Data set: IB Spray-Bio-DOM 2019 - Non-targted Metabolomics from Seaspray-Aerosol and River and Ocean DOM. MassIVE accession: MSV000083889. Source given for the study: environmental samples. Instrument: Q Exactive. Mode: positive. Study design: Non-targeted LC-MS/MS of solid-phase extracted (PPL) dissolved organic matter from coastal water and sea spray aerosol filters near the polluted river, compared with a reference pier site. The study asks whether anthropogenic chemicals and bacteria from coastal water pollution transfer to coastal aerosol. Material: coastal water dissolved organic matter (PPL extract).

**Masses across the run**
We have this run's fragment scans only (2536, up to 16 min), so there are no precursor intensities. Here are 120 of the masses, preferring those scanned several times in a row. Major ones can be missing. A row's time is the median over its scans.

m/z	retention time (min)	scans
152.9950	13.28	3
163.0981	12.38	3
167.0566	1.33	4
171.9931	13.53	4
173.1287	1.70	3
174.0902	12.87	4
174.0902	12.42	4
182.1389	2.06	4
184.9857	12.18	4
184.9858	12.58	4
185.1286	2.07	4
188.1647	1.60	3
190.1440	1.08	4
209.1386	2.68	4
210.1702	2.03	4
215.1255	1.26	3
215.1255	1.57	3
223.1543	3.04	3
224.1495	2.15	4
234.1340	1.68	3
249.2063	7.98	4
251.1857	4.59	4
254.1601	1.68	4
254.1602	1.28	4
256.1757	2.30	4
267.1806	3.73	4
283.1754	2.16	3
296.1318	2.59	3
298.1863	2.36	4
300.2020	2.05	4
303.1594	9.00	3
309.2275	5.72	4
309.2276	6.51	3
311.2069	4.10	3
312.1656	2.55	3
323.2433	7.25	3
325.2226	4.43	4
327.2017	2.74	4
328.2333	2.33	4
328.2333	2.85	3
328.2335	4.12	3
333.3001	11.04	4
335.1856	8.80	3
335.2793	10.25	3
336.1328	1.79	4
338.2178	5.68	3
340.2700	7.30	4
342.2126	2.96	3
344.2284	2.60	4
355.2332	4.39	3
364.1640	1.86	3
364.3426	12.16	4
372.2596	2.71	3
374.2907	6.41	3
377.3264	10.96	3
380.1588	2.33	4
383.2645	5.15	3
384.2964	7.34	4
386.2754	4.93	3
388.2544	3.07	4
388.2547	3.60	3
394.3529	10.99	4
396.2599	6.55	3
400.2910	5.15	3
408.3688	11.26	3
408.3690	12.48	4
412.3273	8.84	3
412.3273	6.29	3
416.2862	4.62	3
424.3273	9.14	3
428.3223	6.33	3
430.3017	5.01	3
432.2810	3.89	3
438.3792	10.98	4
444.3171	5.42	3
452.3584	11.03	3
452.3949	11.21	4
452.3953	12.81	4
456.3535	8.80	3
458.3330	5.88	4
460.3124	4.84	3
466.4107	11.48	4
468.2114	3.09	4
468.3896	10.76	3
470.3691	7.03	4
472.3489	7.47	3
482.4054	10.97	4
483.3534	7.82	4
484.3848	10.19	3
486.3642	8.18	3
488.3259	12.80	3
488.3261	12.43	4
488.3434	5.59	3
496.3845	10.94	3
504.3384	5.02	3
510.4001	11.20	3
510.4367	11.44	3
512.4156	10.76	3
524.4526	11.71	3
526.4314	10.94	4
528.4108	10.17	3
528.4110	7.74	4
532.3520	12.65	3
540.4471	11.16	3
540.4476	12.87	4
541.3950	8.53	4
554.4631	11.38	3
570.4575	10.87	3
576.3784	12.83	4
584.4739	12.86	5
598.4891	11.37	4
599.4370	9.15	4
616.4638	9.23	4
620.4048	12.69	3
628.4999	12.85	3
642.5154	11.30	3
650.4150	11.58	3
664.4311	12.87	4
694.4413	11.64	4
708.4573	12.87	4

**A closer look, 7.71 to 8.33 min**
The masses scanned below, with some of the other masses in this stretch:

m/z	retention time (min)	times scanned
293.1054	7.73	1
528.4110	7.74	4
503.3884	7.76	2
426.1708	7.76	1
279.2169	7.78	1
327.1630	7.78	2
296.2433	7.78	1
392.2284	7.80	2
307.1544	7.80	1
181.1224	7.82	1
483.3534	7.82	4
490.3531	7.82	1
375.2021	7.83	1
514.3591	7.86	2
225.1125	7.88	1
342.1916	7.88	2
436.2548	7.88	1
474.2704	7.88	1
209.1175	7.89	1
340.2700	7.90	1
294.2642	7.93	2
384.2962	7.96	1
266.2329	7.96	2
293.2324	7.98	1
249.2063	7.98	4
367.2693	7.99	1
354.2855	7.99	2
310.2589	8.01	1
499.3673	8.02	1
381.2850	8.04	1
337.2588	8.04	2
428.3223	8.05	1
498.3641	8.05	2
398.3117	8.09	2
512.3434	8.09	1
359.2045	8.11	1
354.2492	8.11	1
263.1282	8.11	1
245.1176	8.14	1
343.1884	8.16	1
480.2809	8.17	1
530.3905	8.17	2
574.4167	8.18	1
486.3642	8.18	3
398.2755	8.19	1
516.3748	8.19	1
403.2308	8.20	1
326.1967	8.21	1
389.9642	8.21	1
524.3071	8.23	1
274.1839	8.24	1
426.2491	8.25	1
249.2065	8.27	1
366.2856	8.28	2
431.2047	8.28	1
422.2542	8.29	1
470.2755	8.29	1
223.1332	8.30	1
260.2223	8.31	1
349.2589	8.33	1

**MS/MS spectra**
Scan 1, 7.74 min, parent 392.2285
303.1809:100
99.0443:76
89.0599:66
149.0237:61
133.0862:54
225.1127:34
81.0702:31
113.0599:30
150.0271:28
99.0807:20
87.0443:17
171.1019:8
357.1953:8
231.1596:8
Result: Best ion formula, uncertain: C18H34NO8+.
Peaks: 303.1809: C15H27O6+ (C3H7NO2 lost); 231.1596: C12H23O4+; 171.1019: C9H15O3+; 149.0237: C8H5O3+; 113.0599: C6H9O2+; 99.0807: C6H11O+; 99.0443: C5H7O2+; 89.0599: C4H9O2+; 87.0443: C4H7O2+; 81.0702: C6H9+

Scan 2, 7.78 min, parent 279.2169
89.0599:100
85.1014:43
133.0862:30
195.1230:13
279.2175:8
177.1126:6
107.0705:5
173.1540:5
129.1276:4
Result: Level 3: related to the [M+H]+ ion of Tetraethyleneglycol monobutyl ether, CCCCOCCOCCOCCOCCO, with +C2H4 (+28.0313 Da). Formula C14H30O5, [M+H]+. The scaffold is a hypothesis.
Peaks: 279.2175: C14H31O5+ (precursor); 195.1230: C8H19O5+ (C6H12 lost); 177.1126: C8H17O4+; 173.1540: C10H21O2+; 129.1276: C8H17O+; 107.0705: C4H11O3+; 89.0599: C4H9O2+; 85.1014: C6H13+

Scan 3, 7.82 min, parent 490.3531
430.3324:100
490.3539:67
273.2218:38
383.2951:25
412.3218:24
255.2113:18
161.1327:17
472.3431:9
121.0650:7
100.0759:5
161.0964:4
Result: Composition C29H48NO5+; not identified further. Likely class: Steroids and steroid derivatives.
Peaks: 490.3539: C29H48NO5+ (precursor); 472.3431: C29H46NO4+ (H2O lost); 430.3324: C27H44NO3+ (C2H4O2 lost); 412.3218: C27H42NO2+ (C2H6O3 lost); 383.2951: C26H39O2+; 273.2218: C19H29O+; 255.2113: C19H27+; 161.1327: C12H17+; 161.0964: C11H13O+; 121.0650: C8H9O+; 100.0759: C5H10NO+

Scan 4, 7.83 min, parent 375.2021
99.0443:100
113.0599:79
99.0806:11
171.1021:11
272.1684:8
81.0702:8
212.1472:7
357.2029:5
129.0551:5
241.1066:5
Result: Ion C18H31O8+, likely [M+H]+ of C18H30O8; structure open.
Peaks: 241.1066: C12H17O5+; 171.1021: C9H15O3+; 129.0551: C6H9O3+; 113.0599: C6H9O2+; 99.0806: C6H11O+; 99.0443: C5H7O2+; 81.0702: C6H9+

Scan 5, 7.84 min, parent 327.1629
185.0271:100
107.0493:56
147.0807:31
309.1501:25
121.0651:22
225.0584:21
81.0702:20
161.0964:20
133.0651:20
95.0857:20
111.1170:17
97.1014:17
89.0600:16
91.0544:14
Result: Best ion formula, uncertain: C17H27O4S+.
Peaks: 225.0584: C11H13O3S+; 185.0271: C8H9O3S+; 161.0964: C11H13O+; 147.0807: C10H11O+; 133.0651: C9H9O+; 121.0651: C8H9O+; 111.1170: C8H15+; 107.0493: C7H7O+; 97.1014: C7H13+; 95.0857: C7H11+; 91.0544: C7H7+; 81.0702: C6H9+

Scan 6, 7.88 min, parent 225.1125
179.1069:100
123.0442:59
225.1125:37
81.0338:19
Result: Ion C12H17O4+, likely [M+H]+ of C12H16O4; structure open.
Peaks: 225.1125: C12H17O4+ (precursor); 179.1069: C11H15O2+ (CH2O2 lost); 123.0442: C7H7O2+; 81.0338: C5H5O+

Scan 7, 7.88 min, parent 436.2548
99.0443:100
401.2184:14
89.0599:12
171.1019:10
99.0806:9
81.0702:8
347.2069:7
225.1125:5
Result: Ion C20H38NO9+, likely [M+NH4]+ of C20H34O9; structure open.
Peaks: 401.2184: C20H33O8+ (H2O + NH3 lost); 347.2069: C17H31O7+ (C3H7NO2 lost); 225.1125: C12H17O4+; 171.1019: C9H15O3+; 99.0806: C6H11O+; 99.0443: C5H7O2+; 89.0599: C4H9O2+; 81.0702: C6H9+

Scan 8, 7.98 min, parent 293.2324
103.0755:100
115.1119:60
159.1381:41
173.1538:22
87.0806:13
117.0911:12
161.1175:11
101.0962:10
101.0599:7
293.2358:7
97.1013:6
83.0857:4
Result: Composition C15H33O5+; not identified further. Likely class: Organooxygen compounds.
Peaks: 293.2358: C15H33O5+ (precursor); 173.1538: C10H21O2+; 161.1175: C8H17O3+; 159.1381: C9H19O2+; 117.0911: C6H13O2+; 115.1119: C7H15O+; 103.0755: C5H11O2+; 101.0962: C6H13O+; 101.0599: C5H9O2+; 97.1013: C7H13+; 87.0806: C5H11O+; 83.0857: C6H11+

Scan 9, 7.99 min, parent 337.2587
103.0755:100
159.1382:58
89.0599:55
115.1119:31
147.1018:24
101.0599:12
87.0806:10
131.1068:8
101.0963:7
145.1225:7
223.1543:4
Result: Ion C17H37O6+, likely [M+H]+ of C17H36O6; structure open.
Peaks: 223.1543: C10H23O5+; 159.1382: C9H19O2+; 147.1018: C7H15O3+; 145.1225: C8H17O2+; 131.1068: C7H15O2+; 115.1119: C7H15O+; 103.0755: C5H11O2+; 101.0963: C6H13O+; 101.0599: C5H9O2+; 89.0599: C4H9O2+; 87.0806: C5H11O+

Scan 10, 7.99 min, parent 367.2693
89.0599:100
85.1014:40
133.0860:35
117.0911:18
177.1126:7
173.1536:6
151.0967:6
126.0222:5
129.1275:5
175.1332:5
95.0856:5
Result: Ion C18H39O7+, likely [M+H]+ of C18H38O7; structure open. Likely class: Organooxygen compounds.
Peaks: 177.1126: C8H17O4+; 175.1332: C9H19O3+; 173.1536: C10H21O2+; 151.0967: C6H15O4+; 129.1275: C8H17O+; 117.0911: C6H13O2+; 95.0856: C7H11+; 89.0599: C4H9O2+; 85.1014: C6H13+
Ranked candidates for C18H38O7 [M+H]+: CCC(C)CCOCCOCCOCCOCCOCCOCCO 0.09; CCCCCCOCCOCCOCCOCCOCCOCCO 0.08; other 0.83

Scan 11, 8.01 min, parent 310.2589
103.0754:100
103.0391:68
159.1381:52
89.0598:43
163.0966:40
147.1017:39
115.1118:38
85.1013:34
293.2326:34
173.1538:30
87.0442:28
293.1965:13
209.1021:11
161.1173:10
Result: Ion C15H36NO5+, likely [M+NH4]+ of C15H32O5; structure open. Likely class: Organooxygen compounds.
Peaks: 293.2326: C15H33O5+ (NH3 lost); 163.0966: C7H15O4+; 161.1173: C8H17O3+; 159.1381: C9H19O2+; 147.1017: C7H15O3+; 115.1118: C7H15O+; 103.0754: C5H11O2+; 103.0391: C4H7O3+; 89.0598: C4H9O2+; 87.0442: C4H7O2+; 85.1013: C6H13+
Ranked candidates for C15H32O5 [M+NH4]+: CCCCOCCCOCCCOCCOCCCO (in silico) 0.07; CCCCOCCCOCCCOCCOCCOC (in silico) 0.04; other 0.89

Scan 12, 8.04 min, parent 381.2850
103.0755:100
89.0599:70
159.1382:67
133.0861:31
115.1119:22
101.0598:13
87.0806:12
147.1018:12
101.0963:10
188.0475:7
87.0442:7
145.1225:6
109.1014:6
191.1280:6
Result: Ion C19H41O7+, likely [M+H]+ of C19H40O7; structure open. Likely class: Organooxygen compounds.
Peaks: 191.1280: C9H19O4+; 159.1382: C9H19O2+; 147.1018: C7H15O3+; 145.1225: C8H17O2+; 115.1119: C7H15O+; 109.1014: C8H13+; 103.0755: C5H11O2+; 101.0963: C6H13O+; 101.0598: C5H9O2+; 89.0599: C4H9O2+; 87.0806: C5H11O+; 87.0442: C4H7O2+

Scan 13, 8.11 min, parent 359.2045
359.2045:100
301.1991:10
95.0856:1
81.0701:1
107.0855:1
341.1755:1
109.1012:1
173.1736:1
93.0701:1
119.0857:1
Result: Ion C16H32NaO7+, likely [M+Na]+ of C16H32O7; structure open. This ion alone may not settle the call.
Peaks: 359.2045: C16H32NaO7+ (precursor); 301.1991: C14H30NaO5+ (C2H2O2 lost); 119.0857: C9H11+; 109.1012: C8H13+; 107.0855: C8H11+; 95.0856: C7H11+; 93.0701: C7H9+; 81.0701: C6H9+

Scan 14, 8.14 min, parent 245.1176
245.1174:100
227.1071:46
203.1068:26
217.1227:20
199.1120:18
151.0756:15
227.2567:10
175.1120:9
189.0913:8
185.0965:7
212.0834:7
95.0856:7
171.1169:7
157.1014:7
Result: Composition C15H17O3+; not identified further.
Peaks: 245.1174: C15H17O3+ (precursor); 227.1071: C15H15O2+ (H2O lost); 217.1227: C14H17O2+ (CO lost); 212.0834: C14H12O2+•; 203.1068: C13H15O2+ (C2H2O lost); 199.1120: C14H15O+ (CH2O2 lost); 189.0913: C12H13O2+ (C3H4O lost); 185.0965: C13H13O+ (C2H4O2 lost); 175.1120: C12H15O+ (C3H2O2 lost); 171.1169: C13H15+ (C2H2O3 lost); 157.1014: C12H13+ (C3H4O3 lost); 151.0756: C9H11O2+ (C6H6O lost); 95.0856: C7H11+

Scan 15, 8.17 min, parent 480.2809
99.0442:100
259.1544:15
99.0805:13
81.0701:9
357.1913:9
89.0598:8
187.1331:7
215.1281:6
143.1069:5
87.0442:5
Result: Ion C22H42NO10+, likely [M+NH4]+ of C22H38O10; structure open.
Peaks: 259.1544: C13H23O5+; 215.1281: C11H19O4+; 187.1331: C10H19O3+; 143.1069: C8H15O2+; 99.0805: C6H11O+; 99.0442: C5H7O2+; 89.0598: C4H9O2+; 87.0442: C4H7O2+; 81.0701: C6H9+

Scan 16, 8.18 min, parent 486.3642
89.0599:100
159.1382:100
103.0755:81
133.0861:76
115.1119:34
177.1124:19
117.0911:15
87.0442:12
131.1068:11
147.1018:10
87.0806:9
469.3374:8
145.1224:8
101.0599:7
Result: Ion C23H52NO9+, likely [M+NH4]+ of C23H48O9; structure open. Likely class: Organooxygen compounds.
Peaks: 469.3374: C23H49O9+ (NH3 lost); 177.1124: C8H17O4+; 159.1382: C9H19O2+; 147.1018: C7H15O3+; 145.1224: C8H17O2+; 131.1068: C7H15O2+; 117.0911: C6H13O2+; 115.1119: C7H15O+; 103.0755: C5H11O2+; 101.0599: C5H9O2+; 89.0599: C4H9O2+; 87.0806: C5H11O+; 87.0442: C4H7O2+

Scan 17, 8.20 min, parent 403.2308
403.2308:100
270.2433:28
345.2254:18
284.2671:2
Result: Composition C18H36NaO8+; not identified further. This ion alone may not settle the call.

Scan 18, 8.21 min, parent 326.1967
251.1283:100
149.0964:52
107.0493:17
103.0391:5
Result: Best ion formula, uncertain: C17H28NO5+.
Peaks: 251.1283: C14H19O4+ (C3H9NO lost); 149.0964: C10H13O+; 107.0493: C7H7O+; 103.0391: C4H7O3+

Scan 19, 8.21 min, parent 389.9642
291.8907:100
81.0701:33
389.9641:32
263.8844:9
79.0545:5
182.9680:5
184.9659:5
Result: The ion is best explained as C16H10BrClN3O2+.
Peaks: 389.9641: C16H10BrClN3O2+ (precursor); 79.0545: C6H7+

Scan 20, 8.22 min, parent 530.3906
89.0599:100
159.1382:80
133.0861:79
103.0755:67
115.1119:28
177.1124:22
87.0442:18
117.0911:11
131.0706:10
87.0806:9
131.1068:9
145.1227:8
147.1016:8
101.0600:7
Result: Ion C25H56NO10+, likely [M+NH4]+ of C25H52O10; structure open. Likely class: Organooxygen compounds.
Peaks: 177.1124: C8H17O4+; 159.1382: C9H19O2+; 147.1016: C7H15O3+; 145.1227: C8H17O2+; 131.1068: C7H15O2+; 131.0706: C6H11O3+; 117.0911: C6H13O2+; 115.1119: C7H15O+; 103.0755: C5H11O2+; 101.0600: C5H9O2+; 89.0599: C4H9O2+; 87.0806: C5H11O+; 87.0442: C4H7O2+

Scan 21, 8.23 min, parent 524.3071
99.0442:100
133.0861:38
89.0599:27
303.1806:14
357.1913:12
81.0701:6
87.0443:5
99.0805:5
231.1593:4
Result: Ion C24H46NO11+, likely [M+NH4]+ of C24H42O11; structure open. Likely class: Organooxygen compounds.
Peaks: 303.1806: C15H27O6+; 231.1593: C12H23O4+; 99.0805: C6H11O+; 99.0442: C5H7O2+; 89.0599: C4H9O2+; 87.0443: C4H7O2+; 81.0701: C6H9+

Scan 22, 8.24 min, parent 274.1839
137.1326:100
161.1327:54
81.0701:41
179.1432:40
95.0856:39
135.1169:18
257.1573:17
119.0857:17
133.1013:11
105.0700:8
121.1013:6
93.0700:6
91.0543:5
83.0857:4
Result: Composition C14H28NO2S+; not identified further.
Peaks: 257.1573: C14H25O2S+ (NH3 lost); 179.1432: C12H19O+; 161.1327: C12H17+; 137.1326: C10H17+; 135.1169: C10H15+; 121.1013: C9H13+; 119.0857: C9H11+; 105.0700: C8H9+; 95.0856: C7H11+; 93.0700: C7H9+; 91.0543: C7H7+; 83.0857: C6H11+; 81.0701: C6H9+

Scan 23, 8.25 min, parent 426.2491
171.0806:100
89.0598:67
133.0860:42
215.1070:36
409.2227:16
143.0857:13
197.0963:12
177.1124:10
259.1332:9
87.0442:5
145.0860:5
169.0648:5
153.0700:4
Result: Ion C22H36NO7+, likely [M+NH4]+ of C22H32O7; structure open. Likely class: Naphthalenes.
Peaks: 409.2227: C22H33O7+ (NH3 lost); 215.1070: C14H15O2+; 197.0963: C14H13O+; 177.1124: C8H17O4+; 171.0806: C12H11O+; 169.0648: C12H9O+; 153.0700: C12H9+; 145.0860: C7H13O3+; 143.0857: C11H11+; 89.0598: C4H9O2+; 87.0442: C4H7O2+
Ranked candidates for C22H32O7 [M+NH4]+: OCCOCCOCCOCCOCCOCCOc1ccc2ccccc2c1 0.19; other 0.81

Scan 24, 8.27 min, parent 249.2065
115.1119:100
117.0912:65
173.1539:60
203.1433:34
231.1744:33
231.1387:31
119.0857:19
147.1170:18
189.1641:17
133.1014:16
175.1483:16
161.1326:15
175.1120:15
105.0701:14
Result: Ion C13H29O4+, likely [M+H]+ of C13H28O4; structure open. Likely class: Organooxygen compounds.
Peaks: 173.1539: C10H21O2+ (C3H8O2 lost); 161.1326: C12H17+; 147.1170: C11H15+; 119.0857: C9H11+; 117.0912: C6H13O2+; 115.1119: C7H15O+; 105.0701: C8H9+

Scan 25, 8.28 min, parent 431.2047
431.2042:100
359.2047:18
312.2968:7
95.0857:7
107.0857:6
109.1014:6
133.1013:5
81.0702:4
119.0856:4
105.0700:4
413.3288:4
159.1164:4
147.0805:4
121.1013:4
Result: Appears at about the same time as scan 23, and the two masses fit one molecule, C22H32O7, as [M+NH4]+ there and [M+Na]+ here. That would make the ion C22H32NaO7+.
Peaks: 431.2042: C22H32NaO7+ (precursor); 159.1164: C12H15+; 147.0805: C10H11O+; 121.1013: C9H13+; 119.0856: C9H11+; 109.1014: C8H13+; 107.0857: C8H11+; 105.0700: C8H9+; 95.0857: C7H11+; 81.0702: C6H9+

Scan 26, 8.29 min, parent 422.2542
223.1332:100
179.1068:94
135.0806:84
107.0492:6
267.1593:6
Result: Composition C23H36NO6+; not identified further. Likely class: Benzene and substituted derivatives.
Peaks: 267.1593: C15H23O4+; 223.1332: C13H19O3+; 179.1068: C11H15O2+; 135.0806: C9H11O+; 107.0492: C7H7O+

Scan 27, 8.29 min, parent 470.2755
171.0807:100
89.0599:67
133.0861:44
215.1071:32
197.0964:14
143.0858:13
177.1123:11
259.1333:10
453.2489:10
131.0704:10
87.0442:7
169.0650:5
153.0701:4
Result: Ion C24H40NO8+, likely [M+NH4]+ of C24H36O8; structure open.
Peaks: 453.2489: C24H37O8+ (NH3 lost); 215.1071: C14H15O2+; 197.0964: C14H13O+; 177.1123: C8H17O4+; 171.0807: C12H11O+; 169.0650: C12H9O+; 153.0701: C12H9+; 143.0858: C11H11+; 131.0704: C6H11O3+; 89.0599: C4H9O2+; 87.0442: C4H7O2+
Ranked candidates for C24H36O8 [M+NH4]+: OCCOCCOCCOCCOCCOCCOCCOc1cccc2ccccc12 (in silico) 0.09; OCCOCCOCCOCCOCCOCCOCCOc1ccc2ccccc2c1 (in silico) 0.03; other 0.88

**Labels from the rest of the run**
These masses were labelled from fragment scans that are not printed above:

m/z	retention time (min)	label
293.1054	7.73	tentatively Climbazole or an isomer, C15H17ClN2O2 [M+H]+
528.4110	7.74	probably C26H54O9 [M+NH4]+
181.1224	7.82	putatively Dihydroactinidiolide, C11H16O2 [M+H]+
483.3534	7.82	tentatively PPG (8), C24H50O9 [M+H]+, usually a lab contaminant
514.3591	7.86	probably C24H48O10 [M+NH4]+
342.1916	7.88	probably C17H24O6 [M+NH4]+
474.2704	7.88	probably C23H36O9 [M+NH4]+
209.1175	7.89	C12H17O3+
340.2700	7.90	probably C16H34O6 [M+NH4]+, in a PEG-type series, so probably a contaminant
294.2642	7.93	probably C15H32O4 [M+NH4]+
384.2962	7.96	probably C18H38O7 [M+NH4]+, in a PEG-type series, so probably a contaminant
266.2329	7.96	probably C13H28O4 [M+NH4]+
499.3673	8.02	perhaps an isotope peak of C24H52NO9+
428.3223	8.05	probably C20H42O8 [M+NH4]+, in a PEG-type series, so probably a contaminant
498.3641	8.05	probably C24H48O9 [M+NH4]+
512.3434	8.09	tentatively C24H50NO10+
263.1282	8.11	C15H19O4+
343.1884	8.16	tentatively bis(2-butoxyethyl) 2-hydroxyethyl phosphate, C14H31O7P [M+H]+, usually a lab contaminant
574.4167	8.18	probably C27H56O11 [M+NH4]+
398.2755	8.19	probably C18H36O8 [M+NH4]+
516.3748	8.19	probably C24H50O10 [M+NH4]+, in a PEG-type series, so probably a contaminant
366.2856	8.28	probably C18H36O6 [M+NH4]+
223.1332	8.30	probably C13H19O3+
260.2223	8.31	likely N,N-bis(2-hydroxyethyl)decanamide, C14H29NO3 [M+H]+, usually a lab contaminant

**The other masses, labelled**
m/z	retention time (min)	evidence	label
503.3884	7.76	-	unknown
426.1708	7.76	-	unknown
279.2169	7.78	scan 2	probably C14H30O5 [M+H]+
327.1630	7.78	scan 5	tentatively C17H27O4S+
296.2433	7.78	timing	probably [M+NH4]+ of the molecule that gives 279.2169 (C14H30O5)
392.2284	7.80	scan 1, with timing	probably [M+NH4]+ of the molecule that gives 375.2021 (C18H30O8)
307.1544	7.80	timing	probably [M+H-H2O]+ of the molecule that gives 342.1916 (C17H24O6)
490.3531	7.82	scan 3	C29H48NO5+
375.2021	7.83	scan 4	probably C18H30O8 [M+H]+
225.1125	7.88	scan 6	probably C12H16O4 [M+H]+
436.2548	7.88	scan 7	probably C20H34O9 [M+NH4]+, in a PEG-type series, so probably a contaminant
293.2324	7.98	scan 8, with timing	probably [M+H]+ of the molecule that gives 310.2589 (C15H32O5)
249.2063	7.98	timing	probably [M+H]+ of the molecule that gives 266.2329 (C13H28O4)
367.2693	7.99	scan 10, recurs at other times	probably C18H38O7 [M+H]+ (perhaps background, or a peak's tail)
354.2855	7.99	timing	probably [M+NH4]+ of the molecule that gives 337.2588 (C17H36O6)
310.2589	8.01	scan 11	probably C15H32O5 [M+NH4]+
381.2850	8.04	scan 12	probably C19H40O7 [M+H]+
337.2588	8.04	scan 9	probably C17H36O6 [M+H]+
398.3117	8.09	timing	probably [M+NH4]+ of the molecule that gives 381.2850 (C19H40O7)
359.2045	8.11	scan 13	probably C16H32O7 [M+Na]+
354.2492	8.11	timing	probably [M+NH4]+ of the molecule that gives 359.2045 (C16H32O7)
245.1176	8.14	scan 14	C15H17O3+
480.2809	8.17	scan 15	probably C22H38O10 [M+NH4]+, in a PEG-type series, so probably a contaminant
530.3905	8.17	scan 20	probably C25H52O10 [M+NH4]+
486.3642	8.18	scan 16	probably C23H48O9 [M+NH4]+
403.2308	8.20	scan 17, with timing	probably [M+Na]+ of the molecule that gives 398.2755 (C18H36O8)
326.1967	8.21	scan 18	tentatively C17H28NO5+
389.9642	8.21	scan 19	C16H10BrClN3O2+
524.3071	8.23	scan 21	probably C24H42O11 [M+NH4]+, in a PEG-type series, so probably a contaminant
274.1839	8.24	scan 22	C14H28NO2S+
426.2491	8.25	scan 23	probably C22H32O7 [M+NH4]+
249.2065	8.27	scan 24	probably C13H28O4 [M+H]+
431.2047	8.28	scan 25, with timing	probably [M+Na]+ of the molecule that gives 426.2491 (C22H32O7)
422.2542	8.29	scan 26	C23H36NO6+
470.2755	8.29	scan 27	probably C24H36O8 [M+NH4]+
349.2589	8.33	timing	probably [M+H]+ of the molecule that gives 366.2856 (C18H36O6)

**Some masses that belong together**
- At 7.78 min, 2 masses probably come from one molecule, C14H30O5: 279.2169 [M+H]+ and 296.2433 [M+NH4]+.
- At 7.83 min, 2 masses probably come from one molecule, C18H30O8: 375.2021 [M+H]+ and 392.2284 [M+NH4]+.
- At 7.88 min, 2 masses probably come from one molecule, C17H24O6: 342.1916 [M+NH4]+ and 307.1544 [M+H-H2O]+.
- At 7.96 min, 2 masses probably come from one molecule, C13H28O4: 266.2329 [M+NH4]+ and 249.2063 [M+H]+.
- At 8.01 min, 2 masses probably come from one molecule, C15H32O5: 310.2589 [M+NH4]+ and 293.2324 [M+H]+.
- At 8.04 min, 2 masses probably come from one molecule, C19H40O7: 381.2850 [M+H]+ and 398.3117 [M+NH4]+.
- At 8.04 min, 2 masses probably come from one molecule, C17H36O6: 337.2588 [M+H]+ and 354.2855 [M+NH4]+.
- At 8.11 min, 2 masses probably come from one molecule, C16H32O7: 359.2045 [M+Na]+ and 354.2492 [M+NH4]+.
- At 8.19 min, 2 masses probably come from one molecule, C18H36O8: 398.2755 [M+NH4]+ and 403.2308 [M+Na]+.
- At 8.25 min, 2 masses probably come from one molecule, C22H32O7: 426.2491 [M+NH4]+ and 431.2047 [M+Na]+.
- At 8.28 min, 2 masses probably come from one molecule, C18H36O6: 366.2856 [M+NH4]+ and 349.2589 [M+H]+.